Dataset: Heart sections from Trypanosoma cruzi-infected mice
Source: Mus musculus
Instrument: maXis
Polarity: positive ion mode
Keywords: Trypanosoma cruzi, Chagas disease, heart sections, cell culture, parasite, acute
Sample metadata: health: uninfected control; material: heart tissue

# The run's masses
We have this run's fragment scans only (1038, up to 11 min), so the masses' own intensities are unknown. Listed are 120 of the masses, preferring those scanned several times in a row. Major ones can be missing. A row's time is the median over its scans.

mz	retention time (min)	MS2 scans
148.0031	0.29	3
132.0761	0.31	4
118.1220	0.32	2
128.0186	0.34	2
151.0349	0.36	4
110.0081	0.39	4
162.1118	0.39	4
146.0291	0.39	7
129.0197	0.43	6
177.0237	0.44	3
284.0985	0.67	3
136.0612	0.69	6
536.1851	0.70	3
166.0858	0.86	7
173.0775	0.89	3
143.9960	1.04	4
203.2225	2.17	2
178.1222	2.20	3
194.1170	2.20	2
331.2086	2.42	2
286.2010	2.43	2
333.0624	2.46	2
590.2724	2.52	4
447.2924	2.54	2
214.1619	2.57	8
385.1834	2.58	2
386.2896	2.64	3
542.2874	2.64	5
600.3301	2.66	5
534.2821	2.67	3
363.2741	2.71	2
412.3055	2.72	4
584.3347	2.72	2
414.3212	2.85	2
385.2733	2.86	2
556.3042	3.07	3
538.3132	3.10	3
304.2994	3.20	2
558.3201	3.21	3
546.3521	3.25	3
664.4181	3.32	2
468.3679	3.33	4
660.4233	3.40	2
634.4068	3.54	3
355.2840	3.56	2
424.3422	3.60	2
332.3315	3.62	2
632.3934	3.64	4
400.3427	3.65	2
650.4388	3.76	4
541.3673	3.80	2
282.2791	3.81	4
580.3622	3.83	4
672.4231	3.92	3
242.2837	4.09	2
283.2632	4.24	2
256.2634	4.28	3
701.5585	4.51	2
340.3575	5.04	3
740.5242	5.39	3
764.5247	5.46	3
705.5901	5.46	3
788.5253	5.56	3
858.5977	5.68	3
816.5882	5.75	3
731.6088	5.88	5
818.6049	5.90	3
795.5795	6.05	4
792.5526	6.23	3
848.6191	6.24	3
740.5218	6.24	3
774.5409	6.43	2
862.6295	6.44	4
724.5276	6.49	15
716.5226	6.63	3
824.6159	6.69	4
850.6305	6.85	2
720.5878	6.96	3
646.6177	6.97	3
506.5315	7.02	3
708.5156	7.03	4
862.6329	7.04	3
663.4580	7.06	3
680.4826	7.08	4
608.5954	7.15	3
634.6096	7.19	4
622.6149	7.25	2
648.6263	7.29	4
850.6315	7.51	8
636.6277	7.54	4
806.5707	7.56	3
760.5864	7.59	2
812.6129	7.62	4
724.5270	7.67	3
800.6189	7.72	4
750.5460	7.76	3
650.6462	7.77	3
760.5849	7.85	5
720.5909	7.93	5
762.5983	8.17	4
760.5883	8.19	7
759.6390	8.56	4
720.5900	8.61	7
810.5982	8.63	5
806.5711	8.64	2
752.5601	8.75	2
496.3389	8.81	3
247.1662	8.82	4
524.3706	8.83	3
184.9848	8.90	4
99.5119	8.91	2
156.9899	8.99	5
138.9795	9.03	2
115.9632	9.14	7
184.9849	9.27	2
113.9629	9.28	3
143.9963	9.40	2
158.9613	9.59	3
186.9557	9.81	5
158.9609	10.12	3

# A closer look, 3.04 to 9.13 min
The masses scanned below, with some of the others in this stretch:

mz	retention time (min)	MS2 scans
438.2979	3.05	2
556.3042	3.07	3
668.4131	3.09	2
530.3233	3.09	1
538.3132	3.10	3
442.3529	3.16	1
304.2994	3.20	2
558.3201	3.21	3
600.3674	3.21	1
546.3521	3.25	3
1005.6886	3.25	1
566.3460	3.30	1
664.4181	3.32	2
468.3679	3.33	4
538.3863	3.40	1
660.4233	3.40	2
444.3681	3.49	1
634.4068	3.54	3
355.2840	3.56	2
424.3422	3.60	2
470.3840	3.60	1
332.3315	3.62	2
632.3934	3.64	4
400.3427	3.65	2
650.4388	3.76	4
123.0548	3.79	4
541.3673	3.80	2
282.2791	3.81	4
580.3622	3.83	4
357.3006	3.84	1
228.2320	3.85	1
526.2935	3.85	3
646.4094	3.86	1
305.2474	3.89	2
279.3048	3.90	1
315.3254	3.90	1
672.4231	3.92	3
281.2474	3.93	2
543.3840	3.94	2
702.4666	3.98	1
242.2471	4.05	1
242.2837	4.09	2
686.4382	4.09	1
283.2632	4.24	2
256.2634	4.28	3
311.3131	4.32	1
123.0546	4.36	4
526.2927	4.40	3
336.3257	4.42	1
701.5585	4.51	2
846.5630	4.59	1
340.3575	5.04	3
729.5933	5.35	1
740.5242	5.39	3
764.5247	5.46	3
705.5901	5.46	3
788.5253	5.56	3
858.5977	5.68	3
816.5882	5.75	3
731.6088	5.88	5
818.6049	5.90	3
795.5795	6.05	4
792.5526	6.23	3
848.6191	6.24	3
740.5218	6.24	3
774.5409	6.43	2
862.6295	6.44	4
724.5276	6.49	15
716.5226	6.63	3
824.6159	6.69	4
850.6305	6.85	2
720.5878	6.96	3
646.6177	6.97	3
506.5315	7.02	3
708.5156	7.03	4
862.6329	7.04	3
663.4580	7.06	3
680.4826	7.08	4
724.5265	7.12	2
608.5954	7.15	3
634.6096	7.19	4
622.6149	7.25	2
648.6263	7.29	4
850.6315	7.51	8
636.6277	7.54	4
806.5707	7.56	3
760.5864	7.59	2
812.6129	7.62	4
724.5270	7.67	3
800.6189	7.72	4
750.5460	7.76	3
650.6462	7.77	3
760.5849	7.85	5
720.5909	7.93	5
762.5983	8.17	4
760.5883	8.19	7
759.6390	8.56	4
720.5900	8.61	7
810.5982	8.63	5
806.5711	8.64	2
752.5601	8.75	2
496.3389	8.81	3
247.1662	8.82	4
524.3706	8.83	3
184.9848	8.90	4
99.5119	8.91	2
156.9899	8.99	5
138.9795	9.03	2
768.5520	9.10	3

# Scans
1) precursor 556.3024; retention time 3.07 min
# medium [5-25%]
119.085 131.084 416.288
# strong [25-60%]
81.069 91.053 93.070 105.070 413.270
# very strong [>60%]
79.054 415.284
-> Ion formula C28H47NO8P+; adduct and structure open. Confidence 0.97. Likely class: Glycerophospholipids.
Peak formulas, by exact mass:
- 79.054 C6H7+
- 81.069 C6H9+
- 91.053 C7H7+
- 93.070 C7H9+
- 105.070 C8H9+
- 119.085 C9H11+
- 131.084 C10H11+
- 415.284 C26H39O4+

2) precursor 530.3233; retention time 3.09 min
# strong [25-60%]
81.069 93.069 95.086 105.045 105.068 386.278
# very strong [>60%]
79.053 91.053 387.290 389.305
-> Ion formula C27H49NO7P+; adduct and structure open. Confidence 0.99. Likely class: Glycerophospholipids.
Peak formulas, by exact mass:
- 79.053 C6H7+
- 81.069 C6H9+
- 91.053 C7H7+
- 93.069 C7H9+
- 95.086 C7H11+
- 105.068 C8H9+
- 386.278 C21H41NO3P+
- 387.290 C25H39O3+
- 389.305 C25H41O3+

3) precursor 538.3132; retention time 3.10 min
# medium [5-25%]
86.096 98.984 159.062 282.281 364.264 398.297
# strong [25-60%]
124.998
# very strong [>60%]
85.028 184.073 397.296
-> Ion formula C25H49NO9P+; adduct and structure open. Confidence 0.95. Likely class: Glycerophospholipids.
Peak formulas, by exact mass:
- 85.028 C4H5O2+
- 86.096 C5H12N+
- 98.984 H4O4P+
- 364.264 C18H38NO6+
- 397.296 C23H41O5+

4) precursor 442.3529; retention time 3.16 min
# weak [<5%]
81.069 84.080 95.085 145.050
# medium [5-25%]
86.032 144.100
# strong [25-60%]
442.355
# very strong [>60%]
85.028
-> Level 3: CAR 18:1;O | C25H47NO5 | [M+H]+.
Peak formulas, by exact mass:
- 85.028 C4H5O2+
- 95.085 C7H11+
- 144.100 C7H14NO2+
- 442.355 precursor

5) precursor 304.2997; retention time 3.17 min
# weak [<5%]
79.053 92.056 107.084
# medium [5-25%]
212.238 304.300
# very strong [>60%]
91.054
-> [M]+ of C21H38N: Benzododecinium, CCCCCCCCCCCC[N+](C)(C)Cc1ccccc1, or an isomer much like it. Confidence 0.95. Likely class: Benzene and substituted derivatives.
Peak formulas, by exact mass:
- 91.054 C7H7+
- 304.300 precursor

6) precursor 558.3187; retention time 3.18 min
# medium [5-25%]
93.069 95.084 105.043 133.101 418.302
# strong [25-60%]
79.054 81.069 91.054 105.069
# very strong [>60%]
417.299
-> Ion formula C28H49NO8P+; adduct and structure open. Confidence 0.99. Likely class: Glycerophospholipids.
Peak formulas, by exact mass:
- 79.054 C6H7+
- 81.069 C6H9+
- 91.054 C7H7+
- 93.069 C7H9+
- 95.084 C7H11+
- 105.069 C8H9+
- 133.101 C10H13+
- 417.299 C26H41O4+

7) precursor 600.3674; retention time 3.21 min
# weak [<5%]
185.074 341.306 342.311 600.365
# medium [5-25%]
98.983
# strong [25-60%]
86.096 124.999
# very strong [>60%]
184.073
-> Best ion formula, uncertain: C31H55NO8P+.
Peak formulas, by exact mass:
- 86.096 C5H12N+
- 98.983 H4O4P+
- 600.365 precursor

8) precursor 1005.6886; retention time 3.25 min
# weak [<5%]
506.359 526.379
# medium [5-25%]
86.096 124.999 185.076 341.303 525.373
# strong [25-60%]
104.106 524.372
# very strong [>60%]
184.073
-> Small ions: 104.106 C5H14NO+, 86.096 C5H12N+. Commonly read as 104.106 (choline), though other structures fit. Formula: undetermined. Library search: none.

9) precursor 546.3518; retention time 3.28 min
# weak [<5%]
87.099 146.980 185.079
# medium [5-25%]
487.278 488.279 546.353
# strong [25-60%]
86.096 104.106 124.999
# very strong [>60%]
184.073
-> Ion formula C26H54NNaO7P+; adduct and structure open. Confidence 1.00. Likely class: Glycerophospholipids.
Peak formulas, by exact mass:
- 86.096 C5H12N+
- 104.106 C5H14NO+
- 146.980 C2H5NaO4P+
- 185.079 C9H13O4+
- 487.278 C23H45NaO7P+ loss of C3H9N
- 546.353 precursor

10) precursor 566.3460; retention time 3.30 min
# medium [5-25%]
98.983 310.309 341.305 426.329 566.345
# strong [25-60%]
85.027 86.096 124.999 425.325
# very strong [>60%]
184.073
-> Ion formula C27H53NO9P+; adduct and structure open. Confidence 0.92. Likely class: Glycerophospholipids.
Peak formulas, by exact mass:
- 85.027 C4H5O2+
- 86.096 C5H12N+
- 98.983 H4O4P+
- 310.309 C20H40NO+
- 341.305 C21H41O3+
- 425.325 C25H45O5+
- 566.345 precursor

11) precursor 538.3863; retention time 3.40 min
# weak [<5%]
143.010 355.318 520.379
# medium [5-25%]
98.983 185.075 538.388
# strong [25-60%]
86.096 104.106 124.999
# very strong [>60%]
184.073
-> Level 3: LPC 19:0 | C27H56NO7P | [M+H]+.
Peak formulas, by exact mass:
- 86.096 C5H12N+
- 98.983 H4O4P+
- 104.106 C5H14NO+
- 538.388 precursor

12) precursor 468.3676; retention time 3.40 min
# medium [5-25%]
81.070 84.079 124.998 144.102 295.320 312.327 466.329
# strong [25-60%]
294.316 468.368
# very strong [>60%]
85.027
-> Level 3: CAR 20:2;O | C27H49NO5 | [M+H]+. The places of the oxygens and of any double bond are not determined.
Peak formulas, by exact mass:
- 81.070 C6H9+
- 84.079 C5H10N+
- 85.027 C4H5O2+
- 144.102 C7H14NO2+
- 294.316 C20H40N+
- 312.327 C20H42NO+
- 468.368 precursor

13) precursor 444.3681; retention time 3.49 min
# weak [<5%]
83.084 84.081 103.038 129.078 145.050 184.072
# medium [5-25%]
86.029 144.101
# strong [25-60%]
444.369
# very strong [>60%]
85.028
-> CAR 18:0;O, C25H49NO5, [M+H]+; acylcarnitine by its class-specific fragments.
Peak formulas, by exact mass:
- 85.028 C4H5O2+
- 144.101 C7H14NO2+
- 444.369 precursor

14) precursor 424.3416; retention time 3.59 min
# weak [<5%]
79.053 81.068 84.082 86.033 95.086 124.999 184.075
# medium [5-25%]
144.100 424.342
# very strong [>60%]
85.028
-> Ion formula C25H46NO4+; adduct and structure open. Confidence 1.00. Likely class: Fatty Acyls.
Peak formulas, by exact mass:
- 85.028 C4H5O2+
- 144.100 C7H14NO2+
- 424.342 precursor

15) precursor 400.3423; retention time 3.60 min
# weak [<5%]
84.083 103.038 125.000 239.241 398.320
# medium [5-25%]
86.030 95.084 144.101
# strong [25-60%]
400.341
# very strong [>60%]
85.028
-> Ion formula C23H46NO4+; adduct and structure open. Confidence 1.00. Likely class: Fatty Acyls.
Peak formulas, by exact mass:
- 85.028 C4H5O2+
- 95.084 C7H11+
- 144.101 C7H14NO2+
- 400.341 precursor

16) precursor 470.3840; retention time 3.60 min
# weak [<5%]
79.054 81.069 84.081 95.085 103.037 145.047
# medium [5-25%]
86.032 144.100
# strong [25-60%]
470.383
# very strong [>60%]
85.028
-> Fragments are those of a acylcarnitine. Mass fits CAR 20:1;O, C27H51NO5, as [M+H]+.
Peak formulas, by exact mass:
- 85.028 C4H5O2+
- 144.100 C7H14NO2+
- 470.383 precursor

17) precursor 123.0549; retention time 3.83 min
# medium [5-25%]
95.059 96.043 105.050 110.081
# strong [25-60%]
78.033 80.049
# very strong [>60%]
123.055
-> Likely Nicotinamide, NC(=O)c1cccnc1 (C6H6N2O, [M+H]+). Confidence 0.87. Likely class: Pyridines and derivatives.
Peak formulas, by exact mass:
- 78.033 C5H4N+ loss of CH3NO
- 80.049 C5H6N+ loss of HNCO
- 95.059 C5H7N2+ loss of CO
- 96.043 C5H6NO+ loss of HCN
- 123.055 precursor
Candidates for C6H6N2O [M+H]+, with the chance of each:
- Nicotinamide, NC(=O)c1cccnc1 (0.87)
- something else (0.13)

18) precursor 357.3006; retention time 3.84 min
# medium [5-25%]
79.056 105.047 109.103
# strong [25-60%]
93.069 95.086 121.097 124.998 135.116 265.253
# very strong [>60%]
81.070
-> Lipid MG 18:1 (C21H40O4, [M+H]+); chains and positions are not fixed. Confidence 0.93.
Peak formulas, by exact mass:
- 81.070 C6H9+
- 93.069 C7H9+
- 95.086 C7H11+
- 135.116 C10H15+
- 265.253 C18H33O+ loss of C3H8O3

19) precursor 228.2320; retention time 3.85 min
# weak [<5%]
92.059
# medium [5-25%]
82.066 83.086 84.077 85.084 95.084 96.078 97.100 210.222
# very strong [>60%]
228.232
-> C14H30NO+; most likely C14H29NO as [M+H]+. No structure assigned. Confidence 0.77.
Peak formulas, by exact mass:
- 82.066 C5H8N+
- 83.086 C6H11+
- 95.084 C7H11+
- 97.100 C7H13+
- 210.222 C14H28N+ loss of H2O
- 228.232 precursor

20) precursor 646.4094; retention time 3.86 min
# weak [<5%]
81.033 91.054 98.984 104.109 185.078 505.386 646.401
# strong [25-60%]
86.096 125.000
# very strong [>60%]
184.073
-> Best ion formula, uncertain: C33H61NO9P+.
Peak formulas, by exact mass:
- 86.096 C5H12N+
- 646.401 precursor

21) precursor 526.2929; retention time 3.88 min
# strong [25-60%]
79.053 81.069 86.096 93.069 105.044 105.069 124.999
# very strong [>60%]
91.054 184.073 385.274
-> Best ion formula, uncertain: C27H45NO7P+. Confidence 0.52.
Peak formulas, by exact mass:
- 79.053 C6H7+
- 81.069 C6H9+
- 86.096 C5H12N+
- 91.054 C7H7+
- 93.069 C7H9+
- 105.069 C8H9+
- 385.274 C25H37O3+

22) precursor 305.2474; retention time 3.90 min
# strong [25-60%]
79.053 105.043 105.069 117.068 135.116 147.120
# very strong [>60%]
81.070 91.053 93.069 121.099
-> Ion formula C20H33O2+; adduct and structure open. Confidence 0.98.
Peak formulas, by exact mass:
- 79.053 C6H7+
- 81.070 C6H9+
- 91.053 C7H7+
- 93.069 C7H9+
- 105.069 C8H9+
- 117.068 C9H9+
- 121.099 C9H13+
- 135.116 C10H15+

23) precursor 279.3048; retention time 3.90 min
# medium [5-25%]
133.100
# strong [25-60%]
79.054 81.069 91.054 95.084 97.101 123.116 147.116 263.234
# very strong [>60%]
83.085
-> Best ion formula, uncertain: C20H39+.

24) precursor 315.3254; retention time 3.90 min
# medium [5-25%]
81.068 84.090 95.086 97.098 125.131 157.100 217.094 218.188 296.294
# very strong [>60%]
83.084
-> Best ion formula, uncertain: C20H43O2+. Confidence 0.55.
Peak formulas, by exact mass:
- 81.068 C6H9+
- 83.084 C6H11+
- 95.086 C7H11+
- 125.131 C9H17+
Candidates for C20H42O2 [M+H]+, with the chance of each:
- icosane-1,2-diol, CCCCCCCCCCCCCCCCCCC(O)CO (0.04)
- 1,20-Eicosanediol, OCCCCCCCCCCCCCCCCCCCCO (0.04)
- icosane-1,16-diol, CCCCC(O)CCCCCCCCCCCCCCCO (0.03)
- CCCCCCCCCCOCCCC(O)CCCCCC (in silico) (0.03)
- something else (0.86)

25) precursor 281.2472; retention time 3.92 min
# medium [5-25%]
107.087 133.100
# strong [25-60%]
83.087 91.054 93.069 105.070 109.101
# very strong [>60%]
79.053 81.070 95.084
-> Ion formula C18H33O2+; adduct and structure open. Confidence 1.00.
Peak formulas, by exact mass:
- 79.053 C6H7+
- 81.070 C6H9+
- 83.087 C6H11+
- 91.054 C7H7+
- 93.069 C7H9+
- 95.084 C7H11+
- 105.070 C8H9+
- 109.101 C8H13+
- 133.100 C10H13+

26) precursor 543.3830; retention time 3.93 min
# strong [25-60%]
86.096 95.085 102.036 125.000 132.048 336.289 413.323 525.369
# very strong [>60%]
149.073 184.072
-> Precursor loses H2O to 525.369. Small ions: 86.096 C5H12N+. Candidate ion formulas, none certain: C29H55N2O5S+, score 0.50. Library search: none.

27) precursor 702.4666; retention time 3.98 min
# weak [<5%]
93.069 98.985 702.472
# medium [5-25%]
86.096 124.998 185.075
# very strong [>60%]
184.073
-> Best ion formula, uncertain: C37H69NO9P+.
Peak formulas, by exact mass:
- 86.096 C5H12N+

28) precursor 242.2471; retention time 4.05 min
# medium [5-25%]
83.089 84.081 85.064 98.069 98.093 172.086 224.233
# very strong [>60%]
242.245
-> C15H32NO+; most likely C15H31NO as [M+H]+. No structure assigned.

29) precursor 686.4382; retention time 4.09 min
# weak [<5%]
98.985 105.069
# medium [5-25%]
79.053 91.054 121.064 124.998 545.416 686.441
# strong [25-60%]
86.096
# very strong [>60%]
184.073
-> Best ion formula, uncertain: C36H65NO9P+. A better scan would help confirm this. Confidence 0.60.
Peak formulas, by exact mass:
- 79.053 C6H7+
- 86.096 C5H12N+
- 91.054 C7H7+
- 98.985 H4O4P+
- 105.069 C8H9+
- 121.064 C8H9O+
- 545.416 C34H57O5+
- 686.441 precursor

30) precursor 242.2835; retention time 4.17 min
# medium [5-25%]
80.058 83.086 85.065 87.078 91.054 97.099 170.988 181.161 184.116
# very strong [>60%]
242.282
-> Best ion formula, uncertain: C16H36N+.

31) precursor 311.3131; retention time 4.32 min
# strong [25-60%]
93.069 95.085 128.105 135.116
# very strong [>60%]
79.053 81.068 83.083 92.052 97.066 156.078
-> Small ions: 97.066 C6H9O+. Formula: undetermined. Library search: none.

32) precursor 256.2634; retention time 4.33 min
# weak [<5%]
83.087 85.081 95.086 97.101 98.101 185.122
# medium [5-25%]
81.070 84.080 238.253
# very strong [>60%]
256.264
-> C16H34NO+; most likely C16H33NO as [M+H]+. No structure assigned. Confidence 0.89.
Peak formulas, by exact mass:
- 81.070 C6H9+
- 84.080 C5H10N+
- 95.086 C7H11+
- 97.101 C7H13+
- 238.253 C16H32N+ loss of H2O
- 256.264 precursor

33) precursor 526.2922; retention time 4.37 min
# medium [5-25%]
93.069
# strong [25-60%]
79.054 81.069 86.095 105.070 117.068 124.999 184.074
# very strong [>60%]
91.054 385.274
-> Best ion formula, uncertain: C27H45NO7P+. Confidence 0.52.
Peak formulas, by exact mass:
- 79.054 C6H7+
- 81.069 C6H9+
- 86.095 C5H12N+
- 91.054 C7H7+
- 93.069 C7H9+
- 105.070 C8H9+
- 117.068 C9H9+
- 385.274 C25H37O3+

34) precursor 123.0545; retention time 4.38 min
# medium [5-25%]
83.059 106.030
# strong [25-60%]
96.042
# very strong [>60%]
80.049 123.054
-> Likely Nicotinamide, NC(=O)c1cccnc1 (C6H6N2O, [M+H]+). Confidence 0.87. Likely class: Pyridines and derivatives.
Peak formulas, by exact mass:
- 80.049 C5H6N+ loss of HNCO
- 96.042 C5H6NO+ loss of HCN
- 123.054 precursor
Candidates for C6H6N2O [M+H]+, with the chance of each:
- Nicotinamide, NC(=O)c1cccnc1 (0.87)
- something else (0.13)

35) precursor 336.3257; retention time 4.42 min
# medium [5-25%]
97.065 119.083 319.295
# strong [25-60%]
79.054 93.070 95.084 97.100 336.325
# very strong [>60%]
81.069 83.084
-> A weak lead: FA 22:2 amide, C22H41NO, [M+H]+. Confidence 0.70.
Peak formulas, by exact mass:
- 79.054 C6H7+
- 81.069 C6H9+
- 83.084 C6H11+
- 93.070 C7H9+
- 95.084 C7H11+
- 97.065 C6H9O+
- 97.100 C7H13+
- 336.325 precursor

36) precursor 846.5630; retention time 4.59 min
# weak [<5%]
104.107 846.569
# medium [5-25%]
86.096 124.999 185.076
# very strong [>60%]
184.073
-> A weak lead: PC 40:7;O2, C48H82NO10P, [M+H-H2O]+. Confidence 0.67.
Peak formulas, by exact mass:
- 86.096 C5H12N+

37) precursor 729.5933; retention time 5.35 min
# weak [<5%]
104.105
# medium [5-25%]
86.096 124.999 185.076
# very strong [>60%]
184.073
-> [M+H]+ of SM 36:2;O2, C41H81N2O6P (rule-based lipid annotation).
Peak formulas, by exact mass:
- 86.096 C5H12N+

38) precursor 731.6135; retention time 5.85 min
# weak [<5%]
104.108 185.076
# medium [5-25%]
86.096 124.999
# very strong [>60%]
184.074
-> Ion formula C41H84N2O6P+; adduct and structure open. A better scan would help confirm this. Confidence 0.96.
Peak formulas, by exact mass:
- 86.096 C5H12N+

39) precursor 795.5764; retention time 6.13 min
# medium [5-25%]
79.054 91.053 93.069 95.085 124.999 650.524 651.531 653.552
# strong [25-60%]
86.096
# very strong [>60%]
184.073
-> Best ion formula, uncertain: C45H81NO8P+.

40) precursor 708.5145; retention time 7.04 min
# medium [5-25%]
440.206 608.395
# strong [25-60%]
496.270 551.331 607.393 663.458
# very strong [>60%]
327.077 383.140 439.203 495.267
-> Precursor loses C2H7N to 663.458. Candidate ion formulas, none certain: C37H75NO9P+, score 0.31. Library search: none.

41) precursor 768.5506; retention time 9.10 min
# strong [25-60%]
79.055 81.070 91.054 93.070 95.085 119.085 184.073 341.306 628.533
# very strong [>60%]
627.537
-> Best ion formula, uncertain: C43H79NO8P+. Confidence 0.88. Likely class: Glycerophospholipids.
Peak formulas, by exact mass:
- 81.070 C6H9+
- 91.054 C7H7+
- 93.070 C7H9+
- 95.085 C7H11+
- 119.085 C9H11+
- 627.537 C41H71O4+

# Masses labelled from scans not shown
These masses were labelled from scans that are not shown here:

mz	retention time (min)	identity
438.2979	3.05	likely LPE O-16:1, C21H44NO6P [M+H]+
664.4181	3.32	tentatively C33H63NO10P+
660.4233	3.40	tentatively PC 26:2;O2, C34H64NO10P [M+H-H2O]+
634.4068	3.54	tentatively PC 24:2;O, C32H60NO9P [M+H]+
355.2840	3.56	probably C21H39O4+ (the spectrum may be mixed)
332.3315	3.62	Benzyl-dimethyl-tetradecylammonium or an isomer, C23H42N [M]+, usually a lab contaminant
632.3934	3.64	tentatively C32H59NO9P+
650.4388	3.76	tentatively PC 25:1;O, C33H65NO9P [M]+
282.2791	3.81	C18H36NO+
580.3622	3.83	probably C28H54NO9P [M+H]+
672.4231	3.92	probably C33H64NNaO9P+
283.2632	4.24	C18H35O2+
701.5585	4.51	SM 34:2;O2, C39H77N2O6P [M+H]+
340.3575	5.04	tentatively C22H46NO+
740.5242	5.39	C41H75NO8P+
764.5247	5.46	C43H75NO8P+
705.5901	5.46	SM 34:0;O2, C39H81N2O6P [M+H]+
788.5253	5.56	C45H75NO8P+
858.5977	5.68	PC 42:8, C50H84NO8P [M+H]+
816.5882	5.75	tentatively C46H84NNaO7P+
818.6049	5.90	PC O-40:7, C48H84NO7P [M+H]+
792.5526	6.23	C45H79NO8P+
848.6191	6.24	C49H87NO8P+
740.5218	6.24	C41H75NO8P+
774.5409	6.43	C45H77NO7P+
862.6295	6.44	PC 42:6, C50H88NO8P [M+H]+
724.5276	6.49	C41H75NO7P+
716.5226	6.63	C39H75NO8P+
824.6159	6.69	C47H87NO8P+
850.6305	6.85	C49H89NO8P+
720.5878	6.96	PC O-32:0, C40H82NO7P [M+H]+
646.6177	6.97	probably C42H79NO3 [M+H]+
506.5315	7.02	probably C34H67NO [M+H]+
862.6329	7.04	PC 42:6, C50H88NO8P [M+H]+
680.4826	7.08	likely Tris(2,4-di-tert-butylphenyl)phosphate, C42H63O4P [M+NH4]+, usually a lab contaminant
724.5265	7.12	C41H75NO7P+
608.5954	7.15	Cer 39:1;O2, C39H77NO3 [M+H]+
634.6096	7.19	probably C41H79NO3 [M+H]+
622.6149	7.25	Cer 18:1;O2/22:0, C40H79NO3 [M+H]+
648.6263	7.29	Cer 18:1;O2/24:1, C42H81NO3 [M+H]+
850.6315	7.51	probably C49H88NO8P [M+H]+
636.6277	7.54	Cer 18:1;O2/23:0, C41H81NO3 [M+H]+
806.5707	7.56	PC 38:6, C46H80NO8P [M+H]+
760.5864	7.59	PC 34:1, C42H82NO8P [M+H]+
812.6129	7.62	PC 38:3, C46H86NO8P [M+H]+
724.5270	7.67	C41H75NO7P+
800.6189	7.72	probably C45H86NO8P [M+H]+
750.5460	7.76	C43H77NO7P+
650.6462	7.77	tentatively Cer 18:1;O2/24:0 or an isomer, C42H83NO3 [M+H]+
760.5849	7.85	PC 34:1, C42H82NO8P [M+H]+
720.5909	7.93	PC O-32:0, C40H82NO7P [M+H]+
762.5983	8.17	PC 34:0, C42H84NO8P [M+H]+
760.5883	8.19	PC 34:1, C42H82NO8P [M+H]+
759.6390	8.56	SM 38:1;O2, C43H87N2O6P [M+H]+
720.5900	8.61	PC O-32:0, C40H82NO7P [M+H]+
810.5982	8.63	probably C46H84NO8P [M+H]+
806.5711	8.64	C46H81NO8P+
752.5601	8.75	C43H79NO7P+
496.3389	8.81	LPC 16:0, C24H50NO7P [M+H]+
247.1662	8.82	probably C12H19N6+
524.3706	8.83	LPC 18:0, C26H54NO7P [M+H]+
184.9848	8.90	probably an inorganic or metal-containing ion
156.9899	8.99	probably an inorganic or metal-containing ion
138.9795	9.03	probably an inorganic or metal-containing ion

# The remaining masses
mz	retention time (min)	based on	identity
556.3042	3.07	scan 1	C28H47NO8P+
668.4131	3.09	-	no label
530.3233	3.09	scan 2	C27H49NO7P+
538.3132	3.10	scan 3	C25H49NO9P+
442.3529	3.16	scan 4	CAR 18:1;O, C25H47NO5 [M+H]+
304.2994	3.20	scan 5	Benzododecinium or an isomer, C21H38N [M]+, usually a lab contaminant
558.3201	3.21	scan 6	C28H49NO8P+
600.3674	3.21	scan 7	tentatively C31H55NO8P+
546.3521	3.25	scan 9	C26H54NNaO7P+
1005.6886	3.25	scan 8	no label
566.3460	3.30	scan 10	C27H53NO9P+
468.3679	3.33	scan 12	CAR 20:2;O, C27H49NO5 [M+H]+
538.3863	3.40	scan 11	LPC 19:0, C27H56NO7P [M+H]+
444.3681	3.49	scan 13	CAR 18:0;O, C25H49NO5 [M+H]+
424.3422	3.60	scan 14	C25H46NO4+
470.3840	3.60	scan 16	CAR 20:1;O, C27H51NO5 [M+H]+
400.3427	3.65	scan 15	C23H46NO4+
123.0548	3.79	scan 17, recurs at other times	likely Nicotinamide, C6H6N2O [M+H]+ (perhaps background, or a peak's tail)
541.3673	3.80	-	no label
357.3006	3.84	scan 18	MG 18:1, C21H40O4 [M+H]+
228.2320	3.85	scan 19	probably C14H29NO [M+H]+
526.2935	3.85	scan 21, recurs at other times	tentatively C27H45NO7P+ (perhaps background, or a peak's tail)
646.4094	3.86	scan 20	tentatively C33H61NO9P+
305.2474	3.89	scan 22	C20H33O2+
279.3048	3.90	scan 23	tentatively C20H39+
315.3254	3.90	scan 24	tentatively C20H43O2+
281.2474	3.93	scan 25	C18H33O2+
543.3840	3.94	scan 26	no label
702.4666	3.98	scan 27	tentatively C37H69NO9P+
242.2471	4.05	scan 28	probably C15H31NO [M+H]+
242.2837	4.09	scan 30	tentatively C16H36N+
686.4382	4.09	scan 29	tentatively C36H65NO9P+
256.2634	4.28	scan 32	probably C16H33NO [M+H]+
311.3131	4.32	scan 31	no label
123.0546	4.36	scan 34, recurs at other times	likely Nicotinamide, C6H6N2O [M+H]+ (perhaps background, or a peak's tail)
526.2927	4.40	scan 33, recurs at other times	tentatively C27H45NO7P+ (perhaps background, or a peak's tail)
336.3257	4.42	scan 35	tentatively FA 22:2 amide, C22H41NO [M+H]+, usually a lab contaminant
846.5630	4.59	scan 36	tentatively PC 40:7;O2, C48H82NO10P [M+H-H2O]+
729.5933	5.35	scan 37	SM 36:2;O2, C41H81N2O6P [M+H]+
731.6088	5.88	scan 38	probably C41H84N2O6P+
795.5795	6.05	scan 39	perhaps an isotope peak of C45H81NO8P+
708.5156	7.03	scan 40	no label
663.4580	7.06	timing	probably [M+H]+ of the molecule that gives 680.4826 (likely Tris(2,4-di-tert-butylphenyl)phosphate), usually a lab contaminant
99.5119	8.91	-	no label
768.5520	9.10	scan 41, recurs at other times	tentatively C43H79NO8P+ (perhaps background, or a peak's tail)

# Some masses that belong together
- At 7.08 min, 2 masses probably come from one molecule, likely Tris(2,4-di-tert-butylphenyl)phosphate (C42H63O4P), usually a lab contaminant: 680.4826 [M+NH4]+ and 663.4580 [M+H]+.